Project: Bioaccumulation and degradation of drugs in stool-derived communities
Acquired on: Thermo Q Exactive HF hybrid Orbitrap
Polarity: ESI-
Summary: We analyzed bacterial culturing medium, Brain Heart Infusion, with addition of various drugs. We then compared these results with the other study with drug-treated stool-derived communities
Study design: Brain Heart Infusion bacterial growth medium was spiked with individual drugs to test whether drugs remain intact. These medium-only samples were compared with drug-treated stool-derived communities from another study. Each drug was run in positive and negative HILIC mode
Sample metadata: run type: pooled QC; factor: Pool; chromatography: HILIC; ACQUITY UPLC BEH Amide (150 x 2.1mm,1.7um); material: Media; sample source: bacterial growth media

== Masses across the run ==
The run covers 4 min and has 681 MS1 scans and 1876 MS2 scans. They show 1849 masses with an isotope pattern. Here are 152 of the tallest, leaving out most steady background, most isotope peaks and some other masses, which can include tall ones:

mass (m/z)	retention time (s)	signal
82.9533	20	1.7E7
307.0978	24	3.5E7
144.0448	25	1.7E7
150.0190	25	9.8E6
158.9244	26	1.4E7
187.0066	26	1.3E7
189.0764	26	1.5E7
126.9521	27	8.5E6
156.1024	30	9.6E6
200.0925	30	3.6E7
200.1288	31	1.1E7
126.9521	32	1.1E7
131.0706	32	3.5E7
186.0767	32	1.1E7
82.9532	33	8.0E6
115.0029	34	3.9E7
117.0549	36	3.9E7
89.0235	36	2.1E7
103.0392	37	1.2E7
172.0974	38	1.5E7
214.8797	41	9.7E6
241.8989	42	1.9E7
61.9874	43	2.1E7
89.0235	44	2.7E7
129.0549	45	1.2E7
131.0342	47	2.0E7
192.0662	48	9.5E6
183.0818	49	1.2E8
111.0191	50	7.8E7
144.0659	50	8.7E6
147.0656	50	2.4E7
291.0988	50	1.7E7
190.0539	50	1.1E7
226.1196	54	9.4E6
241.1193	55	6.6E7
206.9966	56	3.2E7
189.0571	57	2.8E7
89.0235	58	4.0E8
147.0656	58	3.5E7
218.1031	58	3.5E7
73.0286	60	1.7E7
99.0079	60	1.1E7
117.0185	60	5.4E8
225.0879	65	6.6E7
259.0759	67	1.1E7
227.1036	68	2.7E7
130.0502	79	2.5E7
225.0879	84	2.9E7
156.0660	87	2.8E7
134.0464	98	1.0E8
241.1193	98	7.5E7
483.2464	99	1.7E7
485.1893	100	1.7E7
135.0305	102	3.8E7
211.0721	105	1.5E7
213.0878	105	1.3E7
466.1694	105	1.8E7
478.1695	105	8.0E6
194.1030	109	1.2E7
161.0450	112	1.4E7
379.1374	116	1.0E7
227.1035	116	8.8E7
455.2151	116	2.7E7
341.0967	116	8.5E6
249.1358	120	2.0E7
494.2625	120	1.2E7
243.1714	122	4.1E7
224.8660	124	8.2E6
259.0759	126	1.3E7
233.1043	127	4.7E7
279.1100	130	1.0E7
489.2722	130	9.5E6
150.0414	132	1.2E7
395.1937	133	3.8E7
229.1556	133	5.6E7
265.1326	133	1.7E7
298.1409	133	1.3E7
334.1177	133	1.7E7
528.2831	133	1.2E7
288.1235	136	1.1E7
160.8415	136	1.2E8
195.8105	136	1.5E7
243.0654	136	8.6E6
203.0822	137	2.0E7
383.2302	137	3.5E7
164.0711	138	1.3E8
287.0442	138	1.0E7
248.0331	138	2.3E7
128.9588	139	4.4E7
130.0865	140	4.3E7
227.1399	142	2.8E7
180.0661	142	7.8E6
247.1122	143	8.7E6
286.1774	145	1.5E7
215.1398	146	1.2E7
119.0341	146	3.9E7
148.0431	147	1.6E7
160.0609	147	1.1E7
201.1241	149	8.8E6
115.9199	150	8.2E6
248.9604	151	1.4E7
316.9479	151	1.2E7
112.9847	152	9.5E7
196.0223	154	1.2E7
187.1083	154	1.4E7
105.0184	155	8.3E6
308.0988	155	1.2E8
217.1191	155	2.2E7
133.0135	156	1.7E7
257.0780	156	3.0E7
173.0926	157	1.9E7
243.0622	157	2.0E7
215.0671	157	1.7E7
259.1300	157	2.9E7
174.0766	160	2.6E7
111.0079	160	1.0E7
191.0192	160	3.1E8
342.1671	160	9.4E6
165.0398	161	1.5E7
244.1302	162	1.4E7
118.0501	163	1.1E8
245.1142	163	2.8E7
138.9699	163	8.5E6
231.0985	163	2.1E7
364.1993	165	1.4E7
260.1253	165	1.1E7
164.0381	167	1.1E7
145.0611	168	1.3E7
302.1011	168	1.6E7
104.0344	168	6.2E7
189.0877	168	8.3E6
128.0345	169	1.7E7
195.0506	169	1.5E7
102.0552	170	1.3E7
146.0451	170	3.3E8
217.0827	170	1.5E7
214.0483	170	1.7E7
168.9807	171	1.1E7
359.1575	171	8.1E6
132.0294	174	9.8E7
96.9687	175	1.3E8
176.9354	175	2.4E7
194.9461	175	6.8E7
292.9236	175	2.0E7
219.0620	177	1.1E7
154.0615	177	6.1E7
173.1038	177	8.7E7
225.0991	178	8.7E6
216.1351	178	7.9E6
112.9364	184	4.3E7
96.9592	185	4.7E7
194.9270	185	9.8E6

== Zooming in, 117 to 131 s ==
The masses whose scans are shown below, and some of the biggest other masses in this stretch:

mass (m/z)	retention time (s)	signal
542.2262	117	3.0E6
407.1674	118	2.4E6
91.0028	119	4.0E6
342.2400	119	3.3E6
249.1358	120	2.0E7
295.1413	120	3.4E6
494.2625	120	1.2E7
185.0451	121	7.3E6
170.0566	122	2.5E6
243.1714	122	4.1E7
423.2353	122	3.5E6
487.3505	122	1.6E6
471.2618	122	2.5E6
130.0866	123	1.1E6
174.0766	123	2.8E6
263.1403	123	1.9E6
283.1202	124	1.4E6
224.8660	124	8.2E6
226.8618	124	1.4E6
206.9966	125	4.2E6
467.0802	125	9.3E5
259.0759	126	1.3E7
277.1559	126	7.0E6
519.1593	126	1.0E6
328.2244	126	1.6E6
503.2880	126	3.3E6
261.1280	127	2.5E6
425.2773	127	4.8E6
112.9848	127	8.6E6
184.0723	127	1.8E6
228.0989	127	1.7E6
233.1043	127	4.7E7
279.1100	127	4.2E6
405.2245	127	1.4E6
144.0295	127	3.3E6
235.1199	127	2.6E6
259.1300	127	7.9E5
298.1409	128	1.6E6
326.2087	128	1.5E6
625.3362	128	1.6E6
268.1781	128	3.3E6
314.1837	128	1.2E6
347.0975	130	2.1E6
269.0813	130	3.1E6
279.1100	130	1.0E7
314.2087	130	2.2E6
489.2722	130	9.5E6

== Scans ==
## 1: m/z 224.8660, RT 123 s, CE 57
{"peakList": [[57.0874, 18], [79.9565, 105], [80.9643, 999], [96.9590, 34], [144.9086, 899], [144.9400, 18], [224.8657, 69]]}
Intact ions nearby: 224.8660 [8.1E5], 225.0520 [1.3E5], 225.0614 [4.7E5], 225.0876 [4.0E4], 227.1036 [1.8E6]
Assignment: Likely inorganic or metal-containing ion. Estimated probability 0.80.

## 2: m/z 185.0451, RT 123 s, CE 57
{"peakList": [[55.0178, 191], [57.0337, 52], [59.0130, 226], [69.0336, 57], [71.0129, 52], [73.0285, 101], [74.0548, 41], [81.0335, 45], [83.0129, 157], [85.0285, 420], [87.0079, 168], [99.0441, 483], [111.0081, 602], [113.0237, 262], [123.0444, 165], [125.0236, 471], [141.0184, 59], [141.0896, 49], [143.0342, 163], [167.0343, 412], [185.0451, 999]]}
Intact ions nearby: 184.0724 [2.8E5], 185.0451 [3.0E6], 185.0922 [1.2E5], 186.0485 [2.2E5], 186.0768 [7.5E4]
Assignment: Best ion formula, uncertain: C8H9O5-. This spectrum alone may not be enough to confirm it. Estimated probability 0.54.
Peak formulas, by exact mass: 185.0451 C8H9O5- (precursor); 167.0343 C8H7O4- (H2O lost); 143.0342 C6H7O4- (C2H2O lost); 141.0184 C6H5O4- (C2H4O lost); 125.0236 C6H5O3- (C2H4O2 lost); 123.0444 C7H7O2- (CH2O3 lost); 113.0237 C5H5O3- (C3H4O2 lost); 111.0081 C5H3O3- (C3H6O2 lost); 99.0441 C5H7O2- (C3H2O3 lost); 87.0079 C3H3O3- (C5H6O2 lost); 85.0285 C4H5O2- (C4H4O3 lost); 83.0129 C4H3O2- (C4H6O3 lost); 81.0335 C5H5O- (C3H4O4 lost); 73.0285 C3H5O2- (C5H4O3 lost); 71.0129 C3H3O2- (C5H6O3 lost); 69.0336 C4H5O- (C4H4O4 lost); 59.0130 C2H3O2- (C6H6O3 lost); 57.0337 C3H5O- (C5H4O4 lost); 55.0178 C3H3O- (C5H6O4 lost)

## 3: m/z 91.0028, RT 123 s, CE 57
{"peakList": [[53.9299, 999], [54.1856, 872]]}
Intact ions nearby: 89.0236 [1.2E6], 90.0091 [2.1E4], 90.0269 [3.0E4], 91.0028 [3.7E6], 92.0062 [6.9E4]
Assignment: Likely inorganic or metal-containing ion. A better scan would help confirm this. Estimated probability 0.78.

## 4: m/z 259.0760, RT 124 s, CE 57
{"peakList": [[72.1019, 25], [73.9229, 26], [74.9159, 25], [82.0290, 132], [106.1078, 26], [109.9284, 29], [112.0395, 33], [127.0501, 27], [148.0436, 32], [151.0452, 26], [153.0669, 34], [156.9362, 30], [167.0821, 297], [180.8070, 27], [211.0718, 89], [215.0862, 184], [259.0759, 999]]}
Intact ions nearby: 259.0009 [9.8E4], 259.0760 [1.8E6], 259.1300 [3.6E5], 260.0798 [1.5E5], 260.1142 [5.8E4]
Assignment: Tentatively PyroGlu-Met, CSCCC(NC(=O)C1CCC(=O)N1)C(=O)O or a related isomer (C10H16N2O4S, [M-H]-). Estimated probability 0.69. Class: Carboxylic acids and derivatives.
Peak formulas, by exact mass: 259.0759 C10H15N2O4S- (precursor); 215.0862 C9H15N2O2S- (CO2 lost); 211.0718 C9H11N2O4- (CH4S lost); 167.0821 C8H11N2O2- (C2H4O2S lost); 153.0669 C7H9N2O2- (C3H6O2S lost); 148.0436 C5H10NO2S- (C5H5NO2 lost); 127.0501 C5H7N2O2- (C5H8O2S lost); 112.0395 C5H6NO2- (C5H9NO2S lost); 82.0290 C4H4NO- (C6H11NO3S lost)

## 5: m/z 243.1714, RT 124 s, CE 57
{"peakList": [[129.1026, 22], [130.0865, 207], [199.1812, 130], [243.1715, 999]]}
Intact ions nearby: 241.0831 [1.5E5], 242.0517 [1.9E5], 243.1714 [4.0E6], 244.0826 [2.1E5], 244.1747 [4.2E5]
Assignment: Likely formula C12H24N2O3 ([M-H]-, ion C12H23N2O3-). Estimated probability 1.00.
Peak formulas, by exact mass: 243.1715 C12H23N2O3- (precursor); 199.1812 C11H23N2O- (CO2 lost); 130.0865 C6H12NO2- (C6H11NO lost); 129.1026 C6H13N2O- (C6H10O2 lost)

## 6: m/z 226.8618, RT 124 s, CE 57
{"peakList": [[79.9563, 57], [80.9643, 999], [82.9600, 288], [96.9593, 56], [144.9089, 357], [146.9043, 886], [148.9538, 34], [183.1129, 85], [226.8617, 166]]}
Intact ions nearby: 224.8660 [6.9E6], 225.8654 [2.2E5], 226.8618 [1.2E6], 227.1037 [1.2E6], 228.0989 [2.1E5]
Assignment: Likely inorganic or metal-containing ion. Estimated probability 0.80. The spectrum may be mixed.

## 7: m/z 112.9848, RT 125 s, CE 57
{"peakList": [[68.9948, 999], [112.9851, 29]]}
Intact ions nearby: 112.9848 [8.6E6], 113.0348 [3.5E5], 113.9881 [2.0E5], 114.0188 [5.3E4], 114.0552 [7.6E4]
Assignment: [M-H]- of C2HF3O2, probably Trifluoroacetic acid, O=C(O)C(F)(F)F. A better scan would help confirm this. Estimated probability 0.77.
Peak formulas, by exact mass: 112.9851 C2F3O2- (precursor); 68.9948 CF3- (CO2 lost)
Possible structures for C2HF3O2 [M-H]- (probability): Trifluoroacetic acid, O=C(O)C(F)(F)F (0.77); other (0.23)

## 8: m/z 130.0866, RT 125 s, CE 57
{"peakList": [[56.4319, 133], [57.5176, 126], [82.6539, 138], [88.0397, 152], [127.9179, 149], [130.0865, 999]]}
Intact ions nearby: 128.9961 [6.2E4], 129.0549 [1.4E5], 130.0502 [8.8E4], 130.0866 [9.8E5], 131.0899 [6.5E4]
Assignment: Best ion formula, uncertain: C6H12NO2-. A better scan would help confirm this.

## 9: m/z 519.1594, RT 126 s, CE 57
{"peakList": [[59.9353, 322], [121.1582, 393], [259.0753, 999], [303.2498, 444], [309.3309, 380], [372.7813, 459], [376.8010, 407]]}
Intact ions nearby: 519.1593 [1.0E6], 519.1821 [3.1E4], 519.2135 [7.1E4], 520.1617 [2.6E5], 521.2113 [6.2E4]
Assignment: Comes out with scan 4, and together they fit one molecule, C10H16N2O4S, as [M-H]- there and [2M-H]- here. The ion is then C20H31N4O8S2-.

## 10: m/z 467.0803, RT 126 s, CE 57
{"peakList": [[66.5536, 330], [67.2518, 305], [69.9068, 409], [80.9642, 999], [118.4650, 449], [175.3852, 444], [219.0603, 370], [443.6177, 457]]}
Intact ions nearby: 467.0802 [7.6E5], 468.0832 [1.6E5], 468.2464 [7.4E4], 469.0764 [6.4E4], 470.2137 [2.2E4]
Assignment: Likely inorganic or metal-containing ion. A better scan would help confirm this. Estimated probability 0.78.

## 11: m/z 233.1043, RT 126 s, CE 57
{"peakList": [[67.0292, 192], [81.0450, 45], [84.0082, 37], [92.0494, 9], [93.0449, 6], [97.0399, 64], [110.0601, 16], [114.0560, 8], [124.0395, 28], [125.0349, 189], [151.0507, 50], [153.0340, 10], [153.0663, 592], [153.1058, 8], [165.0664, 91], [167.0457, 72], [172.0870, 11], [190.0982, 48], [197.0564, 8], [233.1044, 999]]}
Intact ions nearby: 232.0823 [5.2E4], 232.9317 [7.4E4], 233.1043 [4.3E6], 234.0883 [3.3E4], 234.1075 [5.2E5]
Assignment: [M-H]- of C11H14N4O2. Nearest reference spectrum Cyclo(his-pro), O=C1NC(Cc2cnc[nH]2)C(=O)N2CCCC12; the fit is partial, so an isomer is as likely. Class: Organic acids and derivatives / Carboxylic acids and derivatives.
Peak formulas, by exact mass: 233.1044 C11H13N4O2- (precursor); 190.0982 C10H12N3O- (HNCO lost); 165.0664 C8H9N2O2- (C3H4N2 lost); 153.0663 C7H9N2O2- (C4H4N2 lost); 151.0507 C7H7N2O2- (C4H6N2 lost); 125.0349 C5H5N2O2- (C6H8N2 lost); 97.0399 C4H5N2O- (C7H8N2O lost); 84.0082 C3H2NO2- (C8H11N3 lost); 81.0450 C4H5N2- (C7H8N2O2 lost); 67.0292 C3H3N2- (C8H10N2O2 lost)

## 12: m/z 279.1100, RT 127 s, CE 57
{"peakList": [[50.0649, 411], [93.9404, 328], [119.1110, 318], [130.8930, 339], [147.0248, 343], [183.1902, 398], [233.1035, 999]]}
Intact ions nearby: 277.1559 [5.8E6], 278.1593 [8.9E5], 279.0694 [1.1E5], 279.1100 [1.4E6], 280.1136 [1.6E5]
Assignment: Elutes with scan 11, and together they fit one molecule, C11H14N4O2, as [M-H]- there and [M+HCOO]- here. That would make the ion C12H15N4O4-.

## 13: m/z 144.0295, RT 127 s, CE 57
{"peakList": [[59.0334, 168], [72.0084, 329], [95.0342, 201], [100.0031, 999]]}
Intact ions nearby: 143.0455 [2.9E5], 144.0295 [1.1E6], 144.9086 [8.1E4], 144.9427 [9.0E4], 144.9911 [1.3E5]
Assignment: Likely formula C5H7NO4 ([M-H]-, ion C5H6NO4-). Estimated probability 0.78.
Peak formulas, by exact mass: 100.0031 C3H2NO3- (C2H4O lost); 72.0084 C2H2NO2- (C3H4O2 lost)
Possible structures for C5H7NO4 [M-H]- (probability): 4,6-dihydroxypiperidine-2,3-dione, O=C1NC(O)CC(O)C1=O (0.08); (ethenoxycarbonylamino) acetate, C=COC(=O)NOC(C)=O (0.03); other (0.89)

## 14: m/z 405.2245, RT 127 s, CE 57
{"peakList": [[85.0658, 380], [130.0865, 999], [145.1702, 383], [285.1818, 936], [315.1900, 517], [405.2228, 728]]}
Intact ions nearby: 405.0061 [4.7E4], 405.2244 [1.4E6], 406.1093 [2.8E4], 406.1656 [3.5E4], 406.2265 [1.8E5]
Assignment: Likely formula C18H34N2O8 ([M-H]-, ion C18H33N2O8-). A better scan would help confirm this. Estimated probability 0.76.
Peak formulas, by exact mass: 405.2228 C18H33N2O8- (precursor); 315.1900 C15H27N2O5- (C3H6O3 lost); 285.1818 C14H25N2O4- (C4H8O4 lost); 145.1702 C8H21N2-; 130.0865 C6H12NO2-; 85.0658 C5H9O-

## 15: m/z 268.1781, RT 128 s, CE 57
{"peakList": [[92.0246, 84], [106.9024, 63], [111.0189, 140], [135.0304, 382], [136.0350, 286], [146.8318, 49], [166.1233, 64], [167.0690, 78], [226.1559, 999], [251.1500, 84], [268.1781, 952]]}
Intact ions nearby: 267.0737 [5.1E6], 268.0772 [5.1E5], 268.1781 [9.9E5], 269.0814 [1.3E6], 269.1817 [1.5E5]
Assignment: Likely formula C12H23N5O2 ([M-H]-, ion C12H22N5O2-). Estimated probability 0.73. Class: Carboxylic acids and derivatives.
Peak formulas, by exact mass: 268.1781 C12H22N5O2- (precursor); 251.1500 C12H19N4O2- (NH3 lost); 226.1559 C11H20N3O2- (CH2N2 lost); 166.1233 C10H16NO- (C2H6N4O lost); 135.0304 C5H3N4O-; 111.0189 C4H3N2O2- (C8H19N3 lost); 92.0246 C4H2N3- (C8H20N2O2 lost)
Possible structures for C12H23N5O2 [M-H]- (probability): cyclo(L-Leu-Arg), CC(C)CC1NC(=O)C(CCCNC(=N)N)NC1=O (0.31); CCC(C)C1NC(=O)C(CCCNC(=N)N)NC1=O (in silico) (0.04); other (0.65)

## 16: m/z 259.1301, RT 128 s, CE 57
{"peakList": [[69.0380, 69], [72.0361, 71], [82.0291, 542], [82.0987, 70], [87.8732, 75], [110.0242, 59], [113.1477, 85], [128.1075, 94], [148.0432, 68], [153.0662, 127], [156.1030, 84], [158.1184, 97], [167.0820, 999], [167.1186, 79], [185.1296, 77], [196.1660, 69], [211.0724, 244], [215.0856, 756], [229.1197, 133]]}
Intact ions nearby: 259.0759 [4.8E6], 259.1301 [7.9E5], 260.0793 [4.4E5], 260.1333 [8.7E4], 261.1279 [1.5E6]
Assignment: No annotation. The spectrum may be mixed.

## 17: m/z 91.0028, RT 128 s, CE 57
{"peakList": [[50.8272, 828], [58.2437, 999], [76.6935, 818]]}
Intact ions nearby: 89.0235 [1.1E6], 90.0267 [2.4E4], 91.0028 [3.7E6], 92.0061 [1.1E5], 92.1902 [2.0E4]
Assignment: Likely inorganic or metal-containing ion. A better scan would help confirm this. Estimated probability 0.78.

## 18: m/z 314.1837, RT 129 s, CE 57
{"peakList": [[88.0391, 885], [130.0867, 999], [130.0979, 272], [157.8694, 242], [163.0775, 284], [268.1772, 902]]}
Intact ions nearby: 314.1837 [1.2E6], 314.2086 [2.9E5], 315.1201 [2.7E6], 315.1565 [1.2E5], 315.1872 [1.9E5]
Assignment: Appears at about the same time as scan 15, and together they fit one molecule, C12H23N5O2, as [M-H]- there and [M+HCOO]- here. Going by this scan only: Neutral losses: CH2O2 to 268.1772.

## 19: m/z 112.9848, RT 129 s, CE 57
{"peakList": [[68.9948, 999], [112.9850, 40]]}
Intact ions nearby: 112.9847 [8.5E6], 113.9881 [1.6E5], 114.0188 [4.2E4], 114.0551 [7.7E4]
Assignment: [M-H]- of C2HF3O2, probably Trifluoroacetic acid, O=C(O)C(F)(F)F. Estimated probability 0.77. Class: Carboxylic acids and derivatives. A better scan would help confirm this.
Peak formulas, by exact mass: 112.9850 C2F3O2- (precursor); 68.9948 CF3- (CO2 lost)
Possible structures for C2HF3O2 [M-H]- (probability): Trifluoroacetic acid, O=C(O)C(F)(F)F (0.77); other (0.23)

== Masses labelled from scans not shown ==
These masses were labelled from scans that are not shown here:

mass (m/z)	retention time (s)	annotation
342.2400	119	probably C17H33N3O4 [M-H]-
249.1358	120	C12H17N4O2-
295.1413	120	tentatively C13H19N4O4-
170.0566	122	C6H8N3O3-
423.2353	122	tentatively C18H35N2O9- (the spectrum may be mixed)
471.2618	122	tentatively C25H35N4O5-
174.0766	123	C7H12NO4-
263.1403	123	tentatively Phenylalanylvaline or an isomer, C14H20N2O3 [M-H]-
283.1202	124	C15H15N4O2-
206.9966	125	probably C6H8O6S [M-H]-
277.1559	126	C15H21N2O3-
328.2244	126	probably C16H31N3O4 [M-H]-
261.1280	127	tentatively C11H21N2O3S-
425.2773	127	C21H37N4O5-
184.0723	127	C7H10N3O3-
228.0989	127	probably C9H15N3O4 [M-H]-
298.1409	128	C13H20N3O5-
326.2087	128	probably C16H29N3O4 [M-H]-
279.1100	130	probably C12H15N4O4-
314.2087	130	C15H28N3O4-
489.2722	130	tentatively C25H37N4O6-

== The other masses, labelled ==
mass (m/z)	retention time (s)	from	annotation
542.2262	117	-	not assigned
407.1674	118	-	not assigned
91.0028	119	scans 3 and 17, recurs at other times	probably an inorganic or metal-containing ion (perhaps background, or a peak's tail)
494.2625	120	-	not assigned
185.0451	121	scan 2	tentatively C8H9O5-
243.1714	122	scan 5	probably C12H24N2O3 [M-H]-
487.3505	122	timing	probably [2M-H]- of the molecule that gives 243.1714 (C12H24N2O3)
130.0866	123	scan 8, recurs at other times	tentatively C6H12NO2- (perhaps background, or a peak's tail)
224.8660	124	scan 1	probably an inorganic or metal-containing ion
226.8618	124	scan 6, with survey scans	probably an isotope peak of 224.8660
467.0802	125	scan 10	probably an inorganic or metal-containing ion
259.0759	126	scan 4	tentatively PyroGlu-Met or an isomer, C10H16N2O4S [M-H]-
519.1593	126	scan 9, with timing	probably [2M-H]- of the molecule that gives 259.0759 (tentatively PyroGlu-Met or an isomer)
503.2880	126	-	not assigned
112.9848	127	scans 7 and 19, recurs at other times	likely Trifluoroacetic acid, C2HF3O2 [M-H]-, usually a lab contaminant (perhaps background, or a peak's tail)
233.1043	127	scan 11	tentatively Cyclo(his-pro) or an isomer, C11H14N4O2 [M-H]-
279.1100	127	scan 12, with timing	probably [M+HCOO]- of the molecule that gives 233.1043 (tentatively Cyclo(his-pro) or an isomer)
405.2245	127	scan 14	probably C18H34N2O8 [M-H]-
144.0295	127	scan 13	probably C5H7NO4 [M-H]-
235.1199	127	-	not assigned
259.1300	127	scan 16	not assigned
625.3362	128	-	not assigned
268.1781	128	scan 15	probably C12H23N5O2 [M-H]-
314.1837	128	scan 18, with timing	probably [M+HCOO]- of the molecule that gives 268.1781 (C12H23N5O2)
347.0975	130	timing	probably [M+HCOO+HCOONa]- of the molecule that gives 279.1100 (C11H14N4O2)
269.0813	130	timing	probably [M+Cl]- of the molecule that gives 279.1100 (C11H14N4O2)

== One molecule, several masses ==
- At 122 s, 2 masses probably come from one molecule, C12H24N2O3: 243.1714 [M-H]- and 487.3505 [2M-H]-.
- At 126 s, 2 masses probably come from one molecule, tentatively PyroGlu-Met or an isomer (C10H16N2O4S): 259.0759 [M-H]- and 519.1593 [2M-H]-.
- At 127 s, 2 masses probably come from one molecule, tentatively Cyclo(his-pro) or an isomer (C11H14N4O2): 233.1043 [M-H]- and 279.1100 [M+HCOO]-.
- At 128 s, 2 masses probably come from one molecule, C12H23N5O2: 268.1781 [M-H]- and 314.1837 [M+HCOO]-.
- At 130 s, 3 masses probably come from one molecule, C11H14N4O2: 279.1100 [M+HCOO]-, 269.0813 [M+Cl]- and 347.0975 [M+HCOO+HCOONa]-.